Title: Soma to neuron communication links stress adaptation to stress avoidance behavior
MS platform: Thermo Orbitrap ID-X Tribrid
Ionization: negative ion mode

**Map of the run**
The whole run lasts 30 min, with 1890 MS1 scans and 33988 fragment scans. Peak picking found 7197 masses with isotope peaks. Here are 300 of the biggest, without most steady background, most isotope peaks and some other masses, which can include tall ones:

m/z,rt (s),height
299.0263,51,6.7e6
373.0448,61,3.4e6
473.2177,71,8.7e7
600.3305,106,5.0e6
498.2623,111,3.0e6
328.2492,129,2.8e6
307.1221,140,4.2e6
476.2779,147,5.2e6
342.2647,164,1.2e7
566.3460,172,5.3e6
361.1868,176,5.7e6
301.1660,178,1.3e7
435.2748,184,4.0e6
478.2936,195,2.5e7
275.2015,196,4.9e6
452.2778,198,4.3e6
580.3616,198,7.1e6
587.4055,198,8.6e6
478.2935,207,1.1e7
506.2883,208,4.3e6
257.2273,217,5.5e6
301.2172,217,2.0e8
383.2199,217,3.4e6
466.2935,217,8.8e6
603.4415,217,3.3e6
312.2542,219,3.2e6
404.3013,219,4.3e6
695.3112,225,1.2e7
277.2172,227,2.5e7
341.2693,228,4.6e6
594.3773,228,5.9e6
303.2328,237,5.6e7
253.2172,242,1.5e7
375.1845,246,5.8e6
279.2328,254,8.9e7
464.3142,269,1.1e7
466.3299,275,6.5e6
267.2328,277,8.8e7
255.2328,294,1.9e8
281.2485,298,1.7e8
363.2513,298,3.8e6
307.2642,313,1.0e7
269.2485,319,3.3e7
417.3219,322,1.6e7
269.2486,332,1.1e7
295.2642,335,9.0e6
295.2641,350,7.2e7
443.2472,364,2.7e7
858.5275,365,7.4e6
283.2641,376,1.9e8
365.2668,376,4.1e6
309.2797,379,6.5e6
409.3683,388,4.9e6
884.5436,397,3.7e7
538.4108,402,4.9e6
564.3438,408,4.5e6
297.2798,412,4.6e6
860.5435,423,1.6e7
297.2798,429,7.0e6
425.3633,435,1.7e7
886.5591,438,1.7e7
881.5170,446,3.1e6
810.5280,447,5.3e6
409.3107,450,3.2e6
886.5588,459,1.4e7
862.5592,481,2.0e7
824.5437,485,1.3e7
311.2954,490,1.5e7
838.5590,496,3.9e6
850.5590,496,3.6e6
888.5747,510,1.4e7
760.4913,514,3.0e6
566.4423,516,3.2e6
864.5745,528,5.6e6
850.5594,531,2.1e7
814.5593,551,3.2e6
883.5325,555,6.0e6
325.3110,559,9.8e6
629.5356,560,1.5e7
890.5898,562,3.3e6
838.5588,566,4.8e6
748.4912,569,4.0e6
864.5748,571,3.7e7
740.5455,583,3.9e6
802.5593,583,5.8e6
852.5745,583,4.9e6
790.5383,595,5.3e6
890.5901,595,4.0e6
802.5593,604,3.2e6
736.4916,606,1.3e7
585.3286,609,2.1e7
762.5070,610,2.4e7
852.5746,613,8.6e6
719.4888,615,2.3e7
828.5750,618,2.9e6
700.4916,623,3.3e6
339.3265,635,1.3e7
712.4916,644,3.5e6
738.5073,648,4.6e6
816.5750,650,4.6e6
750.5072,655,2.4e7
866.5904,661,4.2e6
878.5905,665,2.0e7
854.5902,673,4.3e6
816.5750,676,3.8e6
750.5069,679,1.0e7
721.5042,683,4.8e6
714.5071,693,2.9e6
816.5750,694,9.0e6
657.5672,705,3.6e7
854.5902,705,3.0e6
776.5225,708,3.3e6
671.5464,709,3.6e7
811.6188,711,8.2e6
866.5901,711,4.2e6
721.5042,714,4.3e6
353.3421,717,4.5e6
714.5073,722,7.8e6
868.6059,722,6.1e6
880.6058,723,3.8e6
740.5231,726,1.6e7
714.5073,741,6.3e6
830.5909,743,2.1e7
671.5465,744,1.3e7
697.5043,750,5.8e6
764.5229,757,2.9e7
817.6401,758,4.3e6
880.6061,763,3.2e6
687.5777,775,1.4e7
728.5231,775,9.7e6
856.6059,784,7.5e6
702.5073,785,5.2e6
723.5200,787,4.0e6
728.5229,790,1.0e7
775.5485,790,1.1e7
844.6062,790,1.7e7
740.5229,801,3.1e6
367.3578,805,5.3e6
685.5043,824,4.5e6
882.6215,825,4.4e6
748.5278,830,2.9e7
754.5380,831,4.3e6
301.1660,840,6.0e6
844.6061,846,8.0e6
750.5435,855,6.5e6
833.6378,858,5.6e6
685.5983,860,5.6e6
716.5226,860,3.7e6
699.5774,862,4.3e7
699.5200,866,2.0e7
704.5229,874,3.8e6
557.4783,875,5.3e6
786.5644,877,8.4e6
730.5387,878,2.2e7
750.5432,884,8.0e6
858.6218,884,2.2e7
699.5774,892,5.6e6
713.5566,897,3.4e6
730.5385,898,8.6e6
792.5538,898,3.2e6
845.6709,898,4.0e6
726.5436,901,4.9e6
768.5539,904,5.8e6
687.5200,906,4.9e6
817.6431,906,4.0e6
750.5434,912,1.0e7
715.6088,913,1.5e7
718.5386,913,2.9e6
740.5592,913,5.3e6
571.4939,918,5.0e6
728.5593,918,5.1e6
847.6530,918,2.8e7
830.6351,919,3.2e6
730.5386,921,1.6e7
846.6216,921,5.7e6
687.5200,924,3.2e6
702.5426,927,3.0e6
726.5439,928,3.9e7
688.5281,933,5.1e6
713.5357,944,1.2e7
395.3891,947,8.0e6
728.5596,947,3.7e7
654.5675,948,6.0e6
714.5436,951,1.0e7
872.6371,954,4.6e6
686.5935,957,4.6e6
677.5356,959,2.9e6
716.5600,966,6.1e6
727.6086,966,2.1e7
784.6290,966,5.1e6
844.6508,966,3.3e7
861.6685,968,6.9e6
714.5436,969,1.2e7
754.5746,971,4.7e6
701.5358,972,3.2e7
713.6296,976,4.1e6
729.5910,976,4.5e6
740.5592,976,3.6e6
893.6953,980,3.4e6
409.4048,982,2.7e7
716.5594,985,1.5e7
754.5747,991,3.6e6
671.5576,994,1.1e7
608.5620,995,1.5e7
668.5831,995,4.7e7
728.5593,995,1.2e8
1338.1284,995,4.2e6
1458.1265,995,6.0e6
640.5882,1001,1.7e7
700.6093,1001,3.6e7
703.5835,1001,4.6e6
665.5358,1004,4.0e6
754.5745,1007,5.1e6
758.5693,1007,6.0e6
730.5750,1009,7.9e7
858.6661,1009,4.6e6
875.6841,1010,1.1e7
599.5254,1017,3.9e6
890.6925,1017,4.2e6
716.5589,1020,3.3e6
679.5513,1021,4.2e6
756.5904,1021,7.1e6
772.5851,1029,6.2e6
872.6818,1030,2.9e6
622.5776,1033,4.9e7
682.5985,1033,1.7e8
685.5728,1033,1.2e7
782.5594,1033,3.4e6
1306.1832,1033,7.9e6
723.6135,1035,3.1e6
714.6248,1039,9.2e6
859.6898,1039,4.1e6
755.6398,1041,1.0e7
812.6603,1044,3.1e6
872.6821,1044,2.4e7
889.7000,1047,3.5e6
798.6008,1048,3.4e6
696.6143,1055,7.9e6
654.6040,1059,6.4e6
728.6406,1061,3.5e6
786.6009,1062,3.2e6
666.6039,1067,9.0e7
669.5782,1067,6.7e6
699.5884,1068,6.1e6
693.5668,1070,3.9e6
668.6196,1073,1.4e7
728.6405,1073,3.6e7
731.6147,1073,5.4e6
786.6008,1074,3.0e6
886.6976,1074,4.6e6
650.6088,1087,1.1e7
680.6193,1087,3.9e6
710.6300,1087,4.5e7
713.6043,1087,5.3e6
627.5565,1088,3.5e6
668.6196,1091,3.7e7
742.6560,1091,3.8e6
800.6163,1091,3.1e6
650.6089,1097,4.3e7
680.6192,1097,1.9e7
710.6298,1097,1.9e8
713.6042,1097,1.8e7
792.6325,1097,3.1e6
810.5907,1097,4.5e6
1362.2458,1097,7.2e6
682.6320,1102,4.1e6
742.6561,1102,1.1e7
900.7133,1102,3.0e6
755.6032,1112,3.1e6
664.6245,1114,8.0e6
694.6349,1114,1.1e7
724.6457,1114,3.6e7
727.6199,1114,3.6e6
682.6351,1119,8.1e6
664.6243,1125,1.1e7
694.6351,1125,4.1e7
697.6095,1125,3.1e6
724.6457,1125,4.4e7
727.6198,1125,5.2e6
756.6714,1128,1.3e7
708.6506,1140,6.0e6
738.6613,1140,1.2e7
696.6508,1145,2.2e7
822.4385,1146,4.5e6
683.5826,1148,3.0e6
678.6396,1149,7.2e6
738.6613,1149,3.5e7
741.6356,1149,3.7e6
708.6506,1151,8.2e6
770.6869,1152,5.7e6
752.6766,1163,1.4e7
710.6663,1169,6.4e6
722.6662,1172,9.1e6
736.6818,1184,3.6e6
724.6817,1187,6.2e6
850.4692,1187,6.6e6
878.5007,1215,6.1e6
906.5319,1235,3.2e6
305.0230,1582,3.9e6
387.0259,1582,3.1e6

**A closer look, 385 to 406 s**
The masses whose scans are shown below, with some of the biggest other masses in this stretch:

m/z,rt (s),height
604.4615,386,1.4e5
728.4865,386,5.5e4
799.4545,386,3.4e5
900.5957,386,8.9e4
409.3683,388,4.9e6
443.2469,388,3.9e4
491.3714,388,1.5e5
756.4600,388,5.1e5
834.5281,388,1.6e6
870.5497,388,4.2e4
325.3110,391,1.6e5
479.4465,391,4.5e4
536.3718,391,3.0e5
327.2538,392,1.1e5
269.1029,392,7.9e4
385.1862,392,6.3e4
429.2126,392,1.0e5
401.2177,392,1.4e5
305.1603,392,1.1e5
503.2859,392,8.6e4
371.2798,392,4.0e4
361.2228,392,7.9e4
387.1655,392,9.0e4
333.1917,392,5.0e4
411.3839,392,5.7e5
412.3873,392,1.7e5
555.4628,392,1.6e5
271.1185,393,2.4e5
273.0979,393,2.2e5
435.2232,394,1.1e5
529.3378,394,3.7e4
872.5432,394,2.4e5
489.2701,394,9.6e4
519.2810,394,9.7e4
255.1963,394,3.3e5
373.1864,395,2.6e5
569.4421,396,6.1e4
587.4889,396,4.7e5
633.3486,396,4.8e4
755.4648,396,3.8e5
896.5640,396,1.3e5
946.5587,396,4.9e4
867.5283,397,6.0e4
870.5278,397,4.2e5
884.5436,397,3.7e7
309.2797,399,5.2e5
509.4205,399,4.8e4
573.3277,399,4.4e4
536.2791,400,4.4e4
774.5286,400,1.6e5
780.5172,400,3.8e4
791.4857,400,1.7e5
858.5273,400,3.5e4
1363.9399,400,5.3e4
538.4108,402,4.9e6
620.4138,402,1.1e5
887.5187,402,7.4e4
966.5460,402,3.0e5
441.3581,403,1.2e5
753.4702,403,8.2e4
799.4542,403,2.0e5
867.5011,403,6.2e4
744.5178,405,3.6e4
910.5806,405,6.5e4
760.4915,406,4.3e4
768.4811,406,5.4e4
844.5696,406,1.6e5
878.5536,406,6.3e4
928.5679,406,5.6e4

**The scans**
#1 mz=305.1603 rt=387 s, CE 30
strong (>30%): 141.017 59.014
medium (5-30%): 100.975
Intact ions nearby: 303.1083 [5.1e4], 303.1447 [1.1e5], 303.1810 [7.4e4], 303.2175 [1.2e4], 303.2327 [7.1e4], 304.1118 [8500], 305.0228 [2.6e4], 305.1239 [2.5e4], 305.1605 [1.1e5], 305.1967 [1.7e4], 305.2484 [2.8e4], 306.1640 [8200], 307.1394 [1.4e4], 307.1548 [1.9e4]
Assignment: Tentative composition C14H25O7-. A better scan would help confirm this. Estimated probability 0.89.
Peak assignments:
59.014 C2H3O2-

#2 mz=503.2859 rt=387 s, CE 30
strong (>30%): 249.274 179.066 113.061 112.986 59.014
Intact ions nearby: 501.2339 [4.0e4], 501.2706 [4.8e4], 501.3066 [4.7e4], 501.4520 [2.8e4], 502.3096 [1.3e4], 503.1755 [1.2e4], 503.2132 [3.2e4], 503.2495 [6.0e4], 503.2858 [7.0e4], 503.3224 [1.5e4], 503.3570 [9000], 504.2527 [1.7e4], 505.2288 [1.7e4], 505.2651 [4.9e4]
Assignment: Tentative composition C25H43O10-. This ion alone may not settle the call. Estimated probability 0.82. The spectrum may be mixed.
Peak assignments:
59.014 C2H3O2-
113.061 C6H9O2-

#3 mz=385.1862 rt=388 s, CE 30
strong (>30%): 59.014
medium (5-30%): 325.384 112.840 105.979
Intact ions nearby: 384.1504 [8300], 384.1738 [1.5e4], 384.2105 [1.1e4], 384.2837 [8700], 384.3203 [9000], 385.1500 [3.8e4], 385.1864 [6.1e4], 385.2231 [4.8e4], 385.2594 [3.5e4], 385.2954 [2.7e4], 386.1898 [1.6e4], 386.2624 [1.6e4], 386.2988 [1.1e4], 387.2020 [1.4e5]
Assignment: Tentative composition C19H29O8-. Estimated probability 0.54. The spectrum may be mixed.
Peak assignments:
59.014 C2H3O2-

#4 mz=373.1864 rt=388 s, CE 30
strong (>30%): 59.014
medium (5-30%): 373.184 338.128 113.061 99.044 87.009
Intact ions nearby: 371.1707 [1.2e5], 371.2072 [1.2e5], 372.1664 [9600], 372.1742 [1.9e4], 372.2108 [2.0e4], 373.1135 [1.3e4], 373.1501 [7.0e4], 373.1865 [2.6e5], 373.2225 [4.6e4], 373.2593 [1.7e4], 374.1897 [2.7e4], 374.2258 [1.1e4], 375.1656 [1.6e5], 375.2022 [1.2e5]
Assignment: The ion is C18H29O8-. Estimated probability 0.91.
Peak assignments:
59.014 C2H3O2-
87.009 C3H3O3-
99.044 C5H7O2-
113.061 C6H9O2-
373.184 C18H29O8- precursor

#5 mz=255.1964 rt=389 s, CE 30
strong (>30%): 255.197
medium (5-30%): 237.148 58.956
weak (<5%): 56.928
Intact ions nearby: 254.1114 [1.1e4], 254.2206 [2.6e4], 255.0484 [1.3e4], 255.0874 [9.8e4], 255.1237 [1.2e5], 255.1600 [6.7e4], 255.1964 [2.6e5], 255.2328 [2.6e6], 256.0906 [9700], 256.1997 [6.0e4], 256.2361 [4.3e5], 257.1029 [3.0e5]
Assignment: The ion is C15H27O3-. A better scan would help confirm this. The spectrum may be mixed.

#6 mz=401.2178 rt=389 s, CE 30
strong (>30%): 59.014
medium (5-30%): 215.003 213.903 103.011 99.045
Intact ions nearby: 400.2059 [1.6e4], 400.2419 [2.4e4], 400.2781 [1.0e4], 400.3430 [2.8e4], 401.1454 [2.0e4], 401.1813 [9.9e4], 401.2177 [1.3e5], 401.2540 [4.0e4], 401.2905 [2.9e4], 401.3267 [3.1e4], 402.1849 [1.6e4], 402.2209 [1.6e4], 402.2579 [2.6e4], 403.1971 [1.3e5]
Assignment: Tentative composition C20H33O8-. Estimated probability 0.89. The spectrum may be mixed.
Peak assignments:
59.014 C2H3O2-
99.045 C5H7O2-

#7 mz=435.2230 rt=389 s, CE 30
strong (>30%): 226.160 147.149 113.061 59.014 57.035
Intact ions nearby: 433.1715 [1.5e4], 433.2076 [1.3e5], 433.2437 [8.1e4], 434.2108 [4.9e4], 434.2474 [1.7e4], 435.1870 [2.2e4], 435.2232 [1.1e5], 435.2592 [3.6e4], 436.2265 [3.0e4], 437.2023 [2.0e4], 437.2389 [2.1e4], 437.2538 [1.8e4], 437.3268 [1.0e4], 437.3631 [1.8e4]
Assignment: Tentative composition C20H35O10-. Estimated probability 0.64.
Peak assignments:
57.035 C3H5O-
59.014 C2H3O2-
113.061 C6H9O2-

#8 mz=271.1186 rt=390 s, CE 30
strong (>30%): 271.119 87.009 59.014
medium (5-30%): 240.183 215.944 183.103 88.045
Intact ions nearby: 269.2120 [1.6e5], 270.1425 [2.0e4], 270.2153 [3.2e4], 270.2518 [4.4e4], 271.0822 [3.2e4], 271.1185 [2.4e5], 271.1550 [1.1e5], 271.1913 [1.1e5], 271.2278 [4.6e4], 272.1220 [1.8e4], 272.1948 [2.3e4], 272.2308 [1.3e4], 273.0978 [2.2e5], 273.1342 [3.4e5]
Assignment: The ion is C13H19O6-. A better scan would help confirm this. Estimated probability 0.93. The spectrum may be mixed.
Peak assignments:
59.014 C2H3O2-
87.009 C3H3O3-
183.103 C10H15O3-
271.119 C13H19O6- precursor

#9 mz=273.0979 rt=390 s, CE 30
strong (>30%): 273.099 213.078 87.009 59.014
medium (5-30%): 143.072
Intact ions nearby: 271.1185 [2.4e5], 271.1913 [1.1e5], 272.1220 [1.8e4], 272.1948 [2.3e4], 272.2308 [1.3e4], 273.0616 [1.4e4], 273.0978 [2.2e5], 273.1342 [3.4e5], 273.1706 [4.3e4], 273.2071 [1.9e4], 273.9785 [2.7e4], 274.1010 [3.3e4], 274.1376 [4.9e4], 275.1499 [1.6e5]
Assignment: The ion is C12H17O7-. Estimated probability 0.99.
Peak assignments:
59.014 C2H3O2-
87.009 C3H3O3-
273.099 C12H17O7- precursor

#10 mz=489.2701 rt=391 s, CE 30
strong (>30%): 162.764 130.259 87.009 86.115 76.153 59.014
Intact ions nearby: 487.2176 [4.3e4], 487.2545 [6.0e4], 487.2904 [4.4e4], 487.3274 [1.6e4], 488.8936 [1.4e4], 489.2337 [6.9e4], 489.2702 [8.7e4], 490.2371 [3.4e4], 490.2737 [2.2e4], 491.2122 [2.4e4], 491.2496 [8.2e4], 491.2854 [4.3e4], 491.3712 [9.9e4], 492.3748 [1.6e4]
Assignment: Tentative composition C24H41O10-. This ion alone may not settle the call. Estimated probability 0.83.
Peak assignments:
59.014 C2H3O2-
87.009 C3H3O3-

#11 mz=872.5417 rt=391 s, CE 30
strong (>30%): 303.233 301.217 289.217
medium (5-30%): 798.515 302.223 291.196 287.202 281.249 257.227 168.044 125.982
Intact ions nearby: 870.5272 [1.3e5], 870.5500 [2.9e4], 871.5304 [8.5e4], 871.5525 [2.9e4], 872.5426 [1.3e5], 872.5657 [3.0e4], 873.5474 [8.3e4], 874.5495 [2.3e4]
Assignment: Tentative composition C49H79NO10P-.
Peak assignments:
125.982 C4NO4-
168.044 C4H11NO4P-
257.227 C19H29-
281.249 C18H33O2-
287.202 C19H27O2-
289.217 C19H29O2-
291.196 C18H27O3-
301.217 C20H29O2-
303.233 C20H31O2-

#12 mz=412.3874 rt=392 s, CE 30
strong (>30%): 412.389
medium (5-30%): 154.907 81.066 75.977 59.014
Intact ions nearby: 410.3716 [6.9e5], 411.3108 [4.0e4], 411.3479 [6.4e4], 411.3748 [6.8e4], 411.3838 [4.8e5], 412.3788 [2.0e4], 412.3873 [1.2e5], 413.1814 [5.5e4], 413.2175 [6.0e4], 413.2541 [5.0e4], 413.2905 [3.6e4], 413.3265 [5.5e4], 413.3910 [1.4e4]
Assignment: Tentative composition C26H51O3-. The selected precursor is its M+1 isotope peak.

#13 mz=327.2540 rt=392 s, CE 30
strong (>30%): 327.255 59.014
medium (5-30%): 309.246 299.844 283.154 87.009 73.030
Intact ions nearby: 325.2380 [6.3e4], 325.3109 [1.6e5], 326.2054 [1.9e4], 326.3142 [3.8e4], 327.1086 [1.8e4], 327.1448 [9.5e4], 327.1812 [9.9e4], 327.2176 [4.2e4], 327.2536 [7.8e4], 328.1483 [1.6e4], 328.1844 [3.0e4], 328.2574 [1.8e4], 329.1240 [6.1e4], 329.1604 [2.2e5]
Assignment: The ion is C19H35O4-. Estimated probability 0.99.
Peak assignments:
59.014 C2H3O2-
73.030 C3H5O2-
87.009 C3H3O3-
327.255 C19H35O4- precursor

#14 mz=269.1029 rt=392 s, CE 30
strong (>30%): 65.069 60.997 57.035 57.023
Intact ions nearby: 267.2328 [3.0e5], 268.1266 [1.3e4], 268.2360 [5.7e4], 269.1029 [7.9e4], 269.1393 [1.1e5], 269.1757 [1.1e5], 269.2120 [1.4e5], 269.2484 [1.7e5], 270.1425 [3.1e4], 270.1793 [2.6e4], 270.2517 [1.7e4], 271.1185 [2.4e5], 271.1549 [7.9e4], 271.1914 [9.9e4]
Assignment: The ion is C13H17O6-. A better scan would help confirm this. The spectrum may be mixed.

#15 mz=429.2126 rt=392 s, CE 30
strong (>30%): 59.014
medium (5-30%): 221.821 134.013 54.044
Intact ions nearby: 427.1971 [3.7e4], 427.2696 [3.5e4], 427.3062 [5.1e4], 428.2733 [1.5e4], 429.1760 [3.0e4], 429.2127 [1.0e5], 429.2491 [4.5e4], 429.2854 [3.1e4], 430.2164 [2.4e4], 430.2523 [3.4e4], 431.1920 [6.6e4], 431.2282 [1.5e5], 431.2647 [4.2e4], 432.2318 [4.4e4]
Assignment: Tentative composition C21H33O9-. Estimated probability 0.63. The spectrum may be mixed.
Peak assignments:
59.014 C2H3O2-

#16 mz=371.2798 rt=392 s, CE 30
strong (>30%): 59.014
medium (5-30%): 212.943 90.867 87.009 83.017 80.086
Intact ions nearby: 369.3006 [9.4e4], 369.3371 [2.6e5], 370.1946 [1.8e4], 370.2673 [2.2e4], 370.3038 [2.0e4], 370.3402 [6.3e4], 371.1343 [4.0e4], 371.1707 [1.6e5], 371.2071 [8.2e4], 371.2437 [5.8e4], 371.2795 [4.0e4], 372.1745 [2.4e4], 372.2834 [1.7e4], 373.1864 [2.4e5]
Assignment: Tentative composition C21H39O5-. Estimated probability 0.65. The spectrum may be mixed.
Peak assignments:
59.014 C2H3O2-
87.009 C3H3O3-

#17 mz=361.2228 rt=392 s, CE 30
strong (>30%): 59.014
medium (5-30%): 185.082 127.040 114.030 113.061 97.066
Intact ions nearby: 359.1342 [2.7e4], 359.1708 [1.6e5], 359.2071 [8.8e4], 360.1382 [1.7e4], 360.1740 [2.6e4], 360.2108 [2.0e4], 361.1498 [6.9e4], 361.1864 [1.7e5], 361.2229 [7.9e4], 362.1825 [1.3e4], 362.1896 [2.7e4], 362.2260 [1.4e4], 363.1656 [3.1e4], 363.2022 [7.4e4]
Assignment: Tentative composition C18H33O7-. Estimated probability 0.62. The spectrum may be mixed.
Peak assignments:
59.014 C2H3O2-
97.066 C6H9O-
113.061 C6H9O2-
127.040 C6H7O3-
185.082 C9H13O4-

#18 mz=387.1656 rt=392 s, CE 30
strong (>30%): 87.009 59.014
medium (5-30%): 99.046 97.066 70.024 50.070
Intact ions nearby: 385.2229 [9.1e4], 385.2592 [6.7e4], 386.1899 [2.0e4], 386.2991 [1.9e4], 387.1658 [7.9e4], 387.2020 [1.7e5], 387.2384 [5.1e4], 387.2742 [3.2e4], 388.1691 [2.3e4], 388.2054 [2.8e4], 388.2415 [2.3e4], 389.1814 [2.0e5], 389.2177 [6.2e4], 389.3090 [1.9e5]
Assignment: The ion is C18H27O9-. Estimated probability 0.98.
Peak assignments:
59.014 C2H3O2-
87.009 C3H3O3-
97.066 C6H9O-
99.046 C5H7O2-

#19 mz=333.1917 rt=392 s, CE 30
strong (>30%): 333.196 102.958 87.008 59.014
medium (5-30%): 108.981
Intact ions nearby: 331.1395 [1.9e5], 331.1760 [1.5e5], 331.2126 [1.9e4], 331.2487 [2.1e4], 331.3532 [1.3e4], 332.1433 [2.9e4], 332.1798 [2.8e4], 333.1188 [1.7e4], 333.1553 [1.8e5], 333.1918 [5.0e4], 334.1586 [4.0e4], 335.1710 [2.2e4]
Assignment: Tentative composition C16H29O7-. Estimated probability 0.90. The spectrum may be mixed.
Peak assignments:
59.014 C2H3O2-
87.008 C3H3O3-

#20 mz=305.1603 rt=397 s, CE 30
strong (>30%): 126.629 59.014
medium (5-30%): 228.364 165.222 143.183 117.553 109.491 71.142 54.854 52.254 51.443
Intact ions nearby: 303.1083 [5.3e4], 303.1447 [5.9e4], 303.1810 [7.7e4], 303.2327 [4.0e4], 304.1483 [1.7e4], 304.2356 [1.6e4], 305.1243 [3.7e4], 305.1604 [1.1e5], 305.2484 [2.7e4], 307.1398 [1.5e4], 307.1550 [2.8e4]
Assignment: The ion is C14H25O7-. A better scan would help confirm this. Much of the strong signal is not assigned to this ion.

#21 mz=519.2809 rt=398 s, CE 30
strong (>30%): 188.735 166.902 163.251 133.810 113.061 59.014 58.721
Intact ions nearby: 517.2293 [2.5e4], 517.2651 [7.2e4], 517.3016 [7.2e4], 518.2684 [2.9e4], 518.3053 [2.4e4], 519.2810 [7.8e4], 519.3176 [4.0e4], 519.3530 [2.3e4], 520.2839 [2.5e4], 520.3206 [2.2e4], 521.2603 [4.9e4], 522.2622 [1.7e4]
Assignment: Tentative composition C25H43O11-. This ion alone may not settle the call. Much of the strong signal is not assigned to this ion.

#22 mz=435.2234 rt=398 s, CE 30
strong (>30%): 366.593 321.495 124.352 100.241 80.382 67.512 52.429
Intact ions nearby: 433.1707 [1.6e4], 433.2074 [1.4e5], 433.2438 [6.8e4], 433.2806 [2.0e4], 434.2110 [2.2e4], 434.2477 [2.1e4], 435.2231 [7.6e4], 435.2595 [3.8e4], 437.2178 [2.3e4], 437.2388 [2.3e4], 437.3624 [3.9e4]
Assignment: The ion is C20H35O10-. A better scan would help confirm this. Much of the strong signal is not assigned to this ion.

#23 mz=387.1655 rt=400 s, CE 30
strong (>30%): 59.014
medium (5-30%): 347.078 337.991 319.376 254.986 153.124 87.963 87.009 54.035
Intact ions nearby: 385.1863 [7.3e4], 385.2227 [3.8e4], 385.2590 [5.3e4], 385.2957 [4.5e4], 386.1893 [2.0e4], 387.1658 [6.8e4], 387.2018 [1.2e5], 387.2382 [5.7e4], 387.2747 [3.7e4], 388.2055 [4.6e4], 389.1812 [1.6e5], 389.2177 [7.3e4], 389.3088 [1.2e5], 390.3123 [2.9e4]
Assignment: The ion is C18H27O9-. A better scan would help confirm this. The spectrum may be mixed.

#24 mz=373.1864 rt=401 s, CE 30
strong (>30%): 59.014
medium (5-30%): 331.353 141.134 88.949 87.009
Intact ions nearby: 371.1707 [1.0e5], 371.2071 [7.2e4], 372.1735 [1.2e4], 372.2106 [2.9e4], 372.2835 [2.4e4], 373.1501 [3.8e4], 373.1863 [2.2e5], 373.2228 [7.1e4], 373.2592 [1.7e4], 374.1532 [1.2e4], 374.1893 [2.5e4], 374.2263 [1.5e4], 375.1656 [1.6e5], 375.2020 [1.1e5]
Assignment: The ion is C18H29O8-. Estimated probability 0.90.
Peak assignments:
59.014 C2H3O2-
87.009 C3H3O3-

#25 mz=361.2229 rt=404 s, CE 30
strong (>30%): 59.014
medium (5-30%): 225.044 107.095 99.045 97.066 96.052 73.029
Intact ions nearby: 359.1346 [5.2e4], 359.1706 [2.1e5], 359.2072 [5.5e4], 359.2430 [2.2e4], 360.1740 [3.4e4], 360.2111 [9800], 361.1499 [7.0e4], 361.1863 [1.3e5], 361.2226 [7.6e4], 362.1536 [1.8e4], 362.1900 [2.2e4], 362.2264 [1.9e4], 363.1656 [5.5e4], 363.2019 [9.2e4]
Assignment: The ion is C18H33O7-. Estimated probability 0.99.
Peak assignments:
59.014 C2H3O2-
73.029 C3H5O2-
97.066 C6H9O-
99.045 C5H7O2-

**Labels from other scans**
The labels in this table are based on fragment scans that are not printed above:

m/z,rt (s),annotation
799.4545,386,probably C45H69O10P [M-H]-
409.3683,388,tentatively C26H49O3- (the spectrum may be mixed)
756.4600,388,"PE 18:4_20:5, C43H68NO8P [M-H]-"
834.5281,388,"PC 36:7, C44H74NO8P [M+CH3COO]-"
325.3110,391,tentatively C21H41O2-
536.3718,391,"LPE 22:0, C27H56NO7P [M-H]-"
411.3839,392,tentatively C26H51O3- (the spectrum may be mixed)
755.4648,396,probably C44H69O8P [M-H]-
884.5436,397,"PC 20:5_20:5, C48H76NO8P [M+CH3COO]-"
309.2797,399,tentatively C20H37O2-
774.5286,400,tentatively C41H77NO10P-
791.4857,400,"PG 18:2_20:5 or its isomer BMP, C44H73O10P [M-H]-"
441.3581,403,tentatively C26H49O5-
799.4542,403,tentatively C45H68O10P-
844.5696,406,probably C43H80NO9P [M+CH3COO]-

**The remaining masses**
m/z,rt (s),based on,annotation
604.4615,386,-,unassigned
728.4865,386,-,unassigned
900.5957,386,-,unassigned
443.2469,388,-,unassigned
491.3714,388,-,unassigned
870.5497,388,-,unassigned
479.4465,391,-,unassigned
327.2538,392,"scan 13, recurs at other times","C19H35O4- (perhaps background, or a peak's tail)"
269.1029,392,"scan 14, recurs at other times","probably C13H17O6- (the spectrum may be mixed) (perhaps background, or a peak's tail)"
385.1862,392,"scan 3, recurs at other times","tentatively C19H29O8- (the spectrum may be mixed) (perhaps background, or a peak's tail)"
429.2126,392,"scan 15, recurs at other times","tentatively C21H33O9- (the spectrum may be mixed) (perhaps background, or a peak's tail)"
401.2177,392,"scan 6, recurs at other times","tentatively C20H33O8- (the spectrum may be mixed) (perhaps background, or a peak's tail)"
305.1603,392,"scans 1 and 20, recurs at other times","tentatively C14H25O7- (perhaps background, or a peak's tail)"
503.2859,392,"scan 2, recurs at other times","tentatively C25H43O10- (the spectrum may be mixed) (perhaps background, or a peak's tail)"
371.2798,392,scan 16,tentatively C21H39O5- (the spectrum may be mixed)
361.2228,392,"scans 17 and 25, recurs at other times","tentatively C18H33O7- (the spectrum may be mixed) (perhaps background, or a peak's tail)"
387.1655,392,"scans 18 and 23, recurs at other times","C18H27O9- (perhaps background, or a peak's tail)"
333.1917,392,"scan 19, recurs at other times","tentatively C16H29O7- (the spectrum may be mixed) (perhaps background, or a peak's tail)"
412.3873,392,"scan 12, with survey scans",probably an isotope peak of 411.3839
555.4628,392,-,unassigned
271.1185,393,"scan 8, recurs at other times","probably C13H19O6- (the spectrum may be mixed) (perhaps background, or a peak's tail)"
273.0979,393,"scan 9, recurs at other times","C12H17O7- (perhaps background, or a peak's tail)"
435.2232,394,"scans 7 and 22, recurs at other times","tentatively C20H35O10- (perhaps background, or a peak's tail)"
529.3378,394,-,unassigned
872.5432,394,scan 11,tentatively C49H79NO10P-
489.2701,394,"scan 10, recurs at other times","tentatively C24H41O10- (perhaps background, or a peak's tail)"
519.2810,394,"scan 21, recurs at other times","tentatively C25H43O11- (the spectrum may be mixed) (perhaps background, or a peak's tail)"
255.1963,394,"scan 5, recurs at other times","probably C15H27O3- (the spectrum may be mixed) (perhaps background, or a peak's tail)"
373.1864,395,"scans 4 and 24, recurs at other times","C18H29O8- (perhaps background, or a peak's tail)"
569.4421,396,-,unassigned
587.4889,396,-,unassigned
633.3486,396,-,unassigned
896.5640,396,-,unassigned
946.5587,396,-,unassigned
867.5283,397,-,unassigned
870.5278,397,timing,probably [M+HCOO]- of the molecule that gives 884.5436 (PC 20:5_20:5)
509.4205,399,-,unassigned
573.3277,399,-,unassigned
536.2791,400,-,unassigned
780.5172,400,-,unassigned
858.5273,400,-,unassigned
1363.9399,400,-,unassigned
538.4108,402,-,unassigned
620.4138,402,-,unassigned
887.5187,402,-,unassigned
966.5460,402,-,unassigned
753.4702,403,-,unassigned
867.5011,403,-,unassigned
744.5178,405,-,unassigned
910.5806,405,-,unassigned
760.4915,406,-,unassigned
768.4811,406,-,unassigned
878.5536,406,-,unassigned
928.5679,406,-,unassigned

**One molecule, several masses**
- At 397 s, 2 masses probably come from one molecule, PC 20:5_20:5 (C48H76NO8P): 884.5436 [M+CH3COO]- and 870.5278 [M+HCOO]-.